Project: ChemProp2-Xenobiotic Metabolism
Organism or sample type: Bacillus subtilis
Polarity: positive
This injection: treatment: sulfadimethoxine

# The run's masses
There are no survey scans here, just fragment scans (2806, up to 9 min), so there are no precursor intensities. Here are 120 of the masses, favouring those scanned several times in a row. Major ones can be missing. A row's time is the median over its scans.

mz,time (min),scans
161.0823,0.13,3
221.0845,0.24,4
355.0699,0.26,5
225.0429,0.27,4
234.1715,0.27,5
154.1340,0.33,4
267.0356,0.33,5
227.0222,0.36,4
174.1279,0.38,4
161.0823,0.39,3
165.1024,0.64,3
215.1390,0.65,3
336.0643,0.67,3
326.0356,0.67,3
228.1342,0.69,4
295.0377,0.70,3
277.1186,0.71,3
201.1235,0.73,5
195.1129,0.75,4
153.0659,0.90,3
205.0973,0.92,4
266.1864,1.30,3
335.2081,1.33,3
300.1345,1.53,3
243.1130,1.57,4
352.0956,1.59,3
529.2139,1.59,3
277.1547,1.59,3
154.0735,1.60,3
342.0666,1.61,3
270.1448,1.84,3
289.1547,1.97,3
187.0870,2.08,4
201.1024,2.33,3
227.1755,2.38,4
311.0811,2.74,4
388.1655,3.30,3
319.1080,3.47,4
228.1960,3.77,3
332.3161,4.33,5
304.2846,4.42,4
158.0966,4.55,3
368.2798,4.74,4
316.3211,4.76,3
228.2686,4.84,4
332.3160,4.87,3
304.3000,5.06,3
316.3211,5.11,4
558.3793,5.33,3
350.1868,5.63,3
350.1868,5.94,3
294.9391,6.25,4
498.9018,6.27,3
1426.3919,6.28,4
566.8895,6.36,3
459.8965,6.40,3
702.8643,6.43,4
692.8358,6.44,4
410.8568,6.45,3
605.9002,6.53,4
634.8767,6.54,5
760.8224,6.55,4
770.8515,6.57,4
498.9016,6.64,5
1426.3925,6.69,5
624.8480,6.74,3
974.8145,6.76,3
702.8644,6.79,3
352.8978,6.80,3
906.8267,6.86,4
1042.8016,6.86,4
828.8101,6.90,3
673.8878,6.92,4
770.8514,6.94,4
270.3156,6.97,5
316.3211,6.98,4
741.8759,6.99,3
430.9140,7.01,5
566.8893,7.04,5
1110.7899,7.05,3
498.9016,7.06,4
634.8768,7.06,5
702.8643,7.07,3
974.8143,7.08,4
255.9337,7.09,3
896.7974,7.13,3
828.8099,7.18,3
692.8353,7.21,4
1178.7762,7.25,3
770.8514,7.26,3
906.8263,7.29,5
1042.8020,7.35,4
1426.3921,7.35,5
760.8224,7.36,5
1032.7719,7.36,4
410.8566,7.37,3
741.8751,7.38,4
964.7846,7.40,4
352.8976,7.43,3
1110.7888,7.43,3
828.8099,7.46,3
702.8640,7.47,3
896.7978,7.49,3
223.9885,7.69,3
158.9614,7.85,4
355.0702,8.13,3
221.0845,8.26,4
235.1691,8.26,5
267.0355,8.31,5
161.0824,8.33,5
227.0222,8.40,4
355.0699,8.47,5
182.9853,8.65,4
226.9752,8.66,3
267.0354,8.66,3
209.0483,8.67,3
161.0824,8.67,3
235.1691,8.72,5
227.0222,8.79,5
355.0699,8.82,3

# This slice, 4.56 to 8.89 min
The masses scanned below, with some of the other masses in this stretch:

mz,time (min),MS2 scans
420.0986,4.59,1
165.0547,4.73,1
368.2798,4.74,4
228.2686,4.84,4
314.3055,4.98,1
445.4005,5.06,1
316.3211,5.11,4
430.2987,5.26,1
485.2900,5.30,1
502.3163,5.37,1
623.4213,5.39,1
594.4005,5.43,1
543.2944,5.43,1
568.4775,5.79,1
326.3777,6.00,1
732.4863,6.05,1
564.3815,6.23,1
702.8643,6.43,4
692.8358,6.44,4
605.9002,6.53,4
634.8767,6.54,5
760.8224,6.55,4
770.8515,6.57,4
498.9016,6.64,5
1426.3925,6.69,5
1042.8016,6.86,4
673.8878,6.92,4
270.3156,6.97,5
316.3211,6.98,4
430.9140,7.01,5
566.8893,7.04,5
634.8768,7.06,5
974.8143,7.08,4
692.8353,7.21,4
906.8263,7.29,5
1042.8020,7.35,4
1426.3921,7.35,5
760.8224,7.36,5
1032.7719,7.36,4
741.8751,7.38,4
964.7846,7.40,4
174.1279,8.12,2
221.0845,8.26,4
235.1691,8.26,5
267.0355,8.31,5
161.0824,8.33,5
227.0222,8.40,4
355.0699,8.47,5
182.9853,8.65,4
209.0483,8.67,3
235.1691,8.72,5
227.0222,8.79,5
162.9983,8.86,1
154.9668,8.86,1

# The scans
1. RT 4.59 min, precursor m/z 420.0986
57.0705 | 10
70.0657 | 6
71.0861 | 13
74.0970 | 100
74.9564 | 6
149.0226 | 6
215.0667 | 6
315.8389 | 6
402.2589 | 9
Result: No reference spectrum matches. No confident formula. Fragments with one fitting formula: 74.0970 C4H12N+, 71.0861 C5H11+, 70.0657 C4H8N+, 57.0705 C4H9+.

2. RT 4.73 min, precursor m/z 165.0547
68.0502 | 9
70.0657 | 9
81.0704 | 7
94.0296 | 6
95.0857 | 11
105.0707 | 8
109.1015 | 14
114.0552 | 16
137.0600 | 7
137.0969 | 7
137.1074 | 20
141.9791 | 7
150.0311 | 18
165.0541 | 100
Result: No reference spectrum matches. No confident formula. Precursor loses CO to 137.0600. Fragments with one fitting formula: 137.0600 C8H9O2+, 81.0704 C6H9+.

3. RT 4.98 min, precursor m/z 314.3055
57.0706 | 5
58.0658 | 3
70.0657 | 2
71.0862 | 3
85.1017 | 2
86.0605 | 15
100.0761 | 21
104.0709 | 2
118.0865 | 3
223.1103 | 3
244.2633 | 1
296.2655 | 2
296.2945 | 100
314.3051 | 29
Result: Likely formula C19H39NO2 ([M+H]+, ion C19H40NO2+).
Annotated peaks:
314.3051 C19H40NO2+ precursor
296.2945 C19H38NO+ (H2O lost)
100.0761 C5H10NO+
86.0605 C4H8NO+
57.0706 C4H9+

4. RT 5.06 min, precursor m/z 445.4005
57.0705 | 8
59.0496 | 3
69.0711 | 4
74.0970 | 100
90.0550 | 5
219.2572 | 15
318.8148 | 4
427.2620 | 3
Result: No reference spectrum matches. Ranked ion formulas (unconfirmed): C25H53N2O4+ 0.56. Under C25H53N2O4+: assigned product ions: 90.0550 C3H8NO2+, 74.0970 C4H12N+, 57.0705 C4H9+.

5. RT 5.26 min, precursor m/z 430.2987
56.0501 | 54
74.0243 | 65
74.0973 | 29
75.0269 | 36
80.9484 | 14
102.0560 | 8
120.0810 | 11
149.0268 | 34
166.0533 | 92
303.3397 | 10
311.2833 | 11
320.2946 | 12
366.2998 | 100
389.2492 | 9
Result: Likely formula C23H43NO4S ([M+H]+, ion C23H44NO4S+).
Annotated peaks:
320.2946 C21H38NO+
166.0533 C5H12NO3S+
149.0268 C5H9O3S+
120.0810 C8H10N+
102.0560 C4H8NO2+
75.0269 C3H7S+
74.0973 C4H12N+
74.0243 C2H4NO2+
56.0501 C3H6N+

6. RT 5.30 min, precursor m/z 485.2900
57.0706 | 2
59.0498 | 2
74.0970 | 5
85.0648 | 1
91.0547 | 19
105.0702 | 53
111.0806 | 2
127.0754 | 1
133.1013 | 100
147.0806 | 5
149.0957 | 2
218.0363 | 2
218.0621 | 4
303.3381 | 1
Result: Likely CCCc1ccc(C2OC(C(O)CO)C3OC(c4ccc(CCC)cc4)OC(CCC)C3O2)cc1 (C29H40O6, [M+H]+).
Candidates for C29H40O6 [M+H]+, with the chance of each:
CCCc1ccc(C2OC(C(O)CO)C3OC(c4ccc(CCC)cc4)OC(CCC)C3O2)cc1: 0.85
something else: 0.15
Annotated peaks:
147.0806 C10H11O+
133.1013 C10H13+
105.0702 C8H9+
91.0547 C7H7+ benzyl/tropylium

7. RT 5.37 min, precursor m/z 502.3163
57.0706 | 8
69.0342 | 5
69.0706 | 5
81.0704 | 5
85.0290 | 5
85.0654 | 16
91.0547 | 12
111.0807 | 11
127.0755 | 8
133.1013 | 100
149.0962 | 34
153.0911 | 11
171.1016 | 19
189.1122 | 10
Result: Comes out with scan 6, and the two masses fit one molecule, C29H40O6, as [M+H]+ there and [M+NH4]+ here. Likely CCCc1ccc(C2OC(C(O)CO)C3OC(c4ccc(CCC)cc4)OC(CCC)C3O2)cc1 (C29H40O6, [M+NH4]+).
Candidates for C29H40O6 [M+NH4]+, with the chance of each:
CCCc1ccc(C2OC(C(O)CO)C3OC(c4ccc(CCC)cc4)OC(CCC)C3O2)cc1: 0.81
something else: 0.19
Annotated peaks:
189.1122 C9H17O4+
171.1016 C9H15O3+
153.0911 C9H13O2+
149.0962 C10H13O+
133.1013 C10H13+
127.0755 C7H11O2+
111.0807 C7H11O+
91.0547 C7H7+ benzyl/tropylium
85.0654 C5H9O+
85.0290 C4H5O2+
81.0704 C6H9+
69.0706 C5H9+
69.0342 C4H5O+
57.0706 C4H9+

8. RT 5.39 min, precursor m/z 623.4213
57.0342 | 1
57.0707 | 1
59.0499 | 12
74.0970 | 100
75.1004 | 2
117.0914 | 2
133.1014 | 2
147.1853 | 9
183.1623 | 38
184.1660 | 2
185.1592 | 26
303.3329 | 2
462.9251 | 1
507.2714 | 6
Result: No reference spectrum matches. Ranked ion formulas (unconfirmed): C41H55N2O3+ 0.37. Fragments with one fitting formula: 74.0970 C4H12N+.

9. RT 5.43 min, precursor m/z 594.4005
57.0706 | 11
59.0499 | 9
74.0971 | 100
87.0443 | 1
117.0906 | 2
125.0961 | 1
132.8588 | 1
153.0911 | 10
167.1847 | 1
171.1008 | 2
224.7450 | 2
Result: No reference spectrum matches. Ranked ion formulas (unconfirmed): C33H56NO8+ 0.56. Under C33H56NO8+: assigned ions: 153.0911 C9H13O2+, 74.0971 C4H12N+, 59.0499 C3H7O+, 57.0706 C4H9+.

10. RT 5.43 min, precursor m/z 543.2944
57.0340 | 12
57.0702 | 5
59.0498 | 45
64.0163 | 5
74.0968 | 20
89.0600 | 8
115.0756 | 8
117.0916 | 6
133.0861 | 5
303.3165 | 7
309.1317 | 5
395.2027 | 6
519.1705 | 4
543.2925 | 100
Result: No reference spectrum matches. No confident formula. Fragments with one fitting formula: 133.0861 C6H13O3+, 117.0916 C6H13O2+, 115.0756 C6H11O2+, 89.0600 C4H9O2+, 74.0968 C4H12N+, 57.0702 C4H9+, 57.0340 C3H5O+. Possible markers: 89.0600 (polyethylene glycol unit).

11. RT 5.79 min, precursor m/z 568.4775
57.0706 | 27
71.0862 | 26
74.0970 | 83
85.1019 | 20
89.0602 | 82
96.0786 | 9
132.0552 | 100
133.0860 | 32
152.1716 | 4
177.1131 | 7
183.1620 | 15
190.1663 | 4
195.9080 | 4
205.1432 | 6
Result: The ion is C30H66NO8+.
Annotated peaks:
205.1432 C10H21O4+
85.1019 C6H13+
71.0862 C5H11+
57.0706 C4H9+

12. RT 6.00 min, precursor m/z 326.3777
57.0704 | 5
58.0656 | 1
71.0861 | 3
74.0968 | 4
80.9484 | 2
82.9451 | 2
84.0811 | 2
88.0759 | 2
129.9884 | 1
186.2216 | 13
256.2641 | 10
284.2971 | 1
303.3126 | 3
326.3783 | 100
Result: [M]+ of C22H48N; a weak lead is Didecyl-dimethylammonium, CCCCCCCCCC[N+](C)(C)CCCCCCCCCC or something close to it. Class: Organonitrogen compounds.
Candidates for C22H48N [M]+, with the chance of each:
Didecyl-dimethylammonium, CCCCCCCCCC[N+](C)(C)CCCCCCCCCC: 0.39
something else: 0.61
Annotated peaks:
326.3783 C22H48N+ precursor
186.2216 C12H28N+
74.0968 C4H12N+
71.0861 C5H11+
58.0656 C3H8N+
57.0704 C4H9+

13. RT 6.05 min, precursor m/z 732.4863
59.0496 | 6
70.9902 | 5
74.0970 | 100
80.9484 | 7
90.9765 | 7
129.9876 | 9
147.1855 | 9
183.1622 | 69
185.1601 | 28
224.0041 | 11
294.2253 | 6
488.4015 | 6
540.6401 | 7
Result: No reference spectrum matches. No confident formula. Fragments with one fitting formula: 74.0970 C4H12N+, 59.0496 C3H7O+.

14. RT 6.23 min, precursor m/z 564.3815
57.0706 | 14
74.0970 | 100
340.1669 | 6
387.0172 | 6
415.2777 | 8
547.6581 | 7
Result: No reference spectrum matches. Ranked ion formulas (unconfirmed): C32H55NO5P+ 0.14. Fragments with one fitting formula: 74.0970 C4H12N+.

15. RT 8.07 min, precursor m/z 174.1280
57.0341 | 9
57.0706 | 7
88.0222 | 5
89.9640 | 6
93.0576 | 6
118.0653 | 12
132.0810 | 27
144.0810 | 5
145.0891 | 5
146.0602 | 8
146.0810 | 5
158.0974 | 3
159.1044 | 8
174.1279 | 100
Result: [M+H]+ of C12H15N; probably 2,2,4-Trimethyl-1,2-dihydroquinoline, CC1=CC(C)(C)Nc2ccccc21 or a near isomer.
Candidates for C12H15N [M+H]+, with the chance of each:
2,2,4-Trimethyl-1,2-dihydroquinoline, CC1=CC(C)(C)Nc2ccccc21: 0.37
something else: 0.63
Annotated peaks:
174.1279 C12H16N+ precursor
159.1044 C11H13N+•
158.0974 C11H12N+ (CH4 lost)
145.0891 C10H11N+•
144.0810 C10H10N+ (C2H6 lost)
132.0810 C9H10N+ (C3H6 lost)
118.0653 C8H8N+ (C4H8 lost)
93.0576 C6H7N+•
57.0706 C4H9+

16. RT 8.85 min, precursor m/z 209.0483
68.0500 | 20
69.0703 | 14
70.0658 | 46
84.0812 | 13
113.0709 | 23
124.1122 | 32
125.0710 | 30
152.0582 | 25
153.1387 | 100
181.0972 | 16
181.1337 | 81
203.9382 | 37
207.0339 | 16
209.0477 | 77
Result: Reads as siloxane background ion. This scan alone may not settle the call.

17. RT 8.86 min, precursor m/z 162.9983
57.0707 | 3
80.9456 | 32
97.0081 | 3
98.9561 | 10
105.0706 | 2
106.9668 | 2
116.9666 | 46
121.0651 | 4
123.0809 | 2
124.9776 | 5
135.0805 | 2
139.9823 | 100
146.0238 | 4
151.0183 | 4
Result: Reads as inorganic or metal-containing ion.

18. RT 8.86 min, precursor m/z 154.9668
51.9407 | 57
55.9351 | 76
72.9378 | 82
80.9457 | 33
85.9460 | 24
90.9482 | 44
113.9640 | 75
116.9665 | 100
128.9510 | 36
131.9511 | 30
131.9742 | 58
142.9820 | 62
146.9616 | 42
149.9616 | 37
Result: Reads as inorganic or metal-containing ion.

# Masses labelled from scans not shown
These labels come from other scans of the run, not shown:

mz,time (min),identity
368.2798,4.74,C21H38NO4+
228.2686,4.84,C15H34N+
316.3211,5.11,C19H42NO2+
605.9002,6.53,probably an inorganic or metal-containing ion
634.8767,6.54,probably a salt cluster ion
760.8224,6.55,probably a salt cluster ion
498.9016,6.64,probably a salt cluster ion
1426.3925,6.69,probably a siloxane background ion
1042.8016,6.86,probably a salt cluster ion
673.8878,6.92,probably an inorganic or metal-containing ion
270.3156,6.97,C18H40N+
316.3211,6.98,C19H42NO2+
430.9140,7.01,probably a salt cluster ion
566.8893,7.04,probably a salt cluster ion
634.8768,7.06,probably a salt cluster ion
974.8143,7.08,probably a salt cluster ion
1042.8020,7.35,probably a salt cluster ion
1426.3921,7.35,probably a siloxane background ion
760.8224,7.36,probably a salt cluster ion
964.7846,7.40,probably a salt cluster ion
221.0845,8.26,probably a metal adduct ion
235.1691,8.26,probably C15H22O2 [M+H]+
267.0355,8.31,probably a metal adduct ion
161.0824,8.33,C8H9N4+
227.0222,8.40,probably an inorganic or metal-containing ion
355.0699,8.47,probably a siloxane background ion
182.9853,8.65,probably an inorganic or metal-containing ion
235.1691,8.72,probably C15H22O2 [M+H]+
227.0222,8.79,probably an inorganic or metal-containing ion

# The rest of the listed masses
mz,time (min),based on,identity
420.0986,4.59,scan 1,not assigned
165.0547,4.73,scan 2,not assigned
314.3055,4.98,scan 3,probably C19H39NO2 [M+H]+
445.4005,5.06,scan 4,not assigned
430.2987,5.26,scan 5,probably C23H43NO4S [M+H]+
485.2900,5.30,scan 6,"likely CCCc1ccc(C2OC(C(O)CO)C3OC(c4ccc(CCC)cc4)OC(CCC)C3O2)cc1, C29H40O6 [M+H]+"
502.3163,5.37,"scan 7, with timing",probably [M+NH4]+ of the molecule that gives 485.2900 (C29H40O6)
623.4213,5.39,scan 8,not assigned
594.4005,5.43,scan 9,not assigned
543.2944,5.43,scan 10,not assigned
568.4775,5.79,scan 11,C30H66NO8+
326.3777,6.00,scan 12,"tentatively Didecyl-dimethylammonium or an isomer, C22H48N [M]+, usually a lab contaminant"
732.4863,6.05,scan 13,not assigned
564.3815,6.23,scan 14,not assigned
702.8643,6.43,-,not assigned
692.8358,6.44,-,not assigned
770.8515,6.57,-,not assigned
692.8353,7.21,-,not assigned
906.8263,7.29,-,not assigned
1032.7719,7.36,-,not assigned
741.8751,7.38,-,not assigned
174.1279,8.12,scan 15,"likely 2,2,4-Trimethyl-1,2-dihydroquinoline or an isomer, C12H15N [M+H]+, usually a lab contaminant"
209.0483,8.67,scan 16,probably a siloxane background ion
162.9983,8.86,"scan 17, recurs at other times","probably an inorganic or metal-containing ion (perhaps background, or a peak's tail)"
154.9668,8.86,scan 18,probably an inorganic or metal-containing ion

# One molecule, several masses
- At 5.30 min, 2 masses probably come from one molecule, likely CCCc1ccc(C2OC(C(O)CO)C3OC(c4ccc(CCC)cc4)OC(CCC)C3O2)cc1 (C29H40O6): 485.2900 [M+H]+ and 502.3163 [M+NH4]+.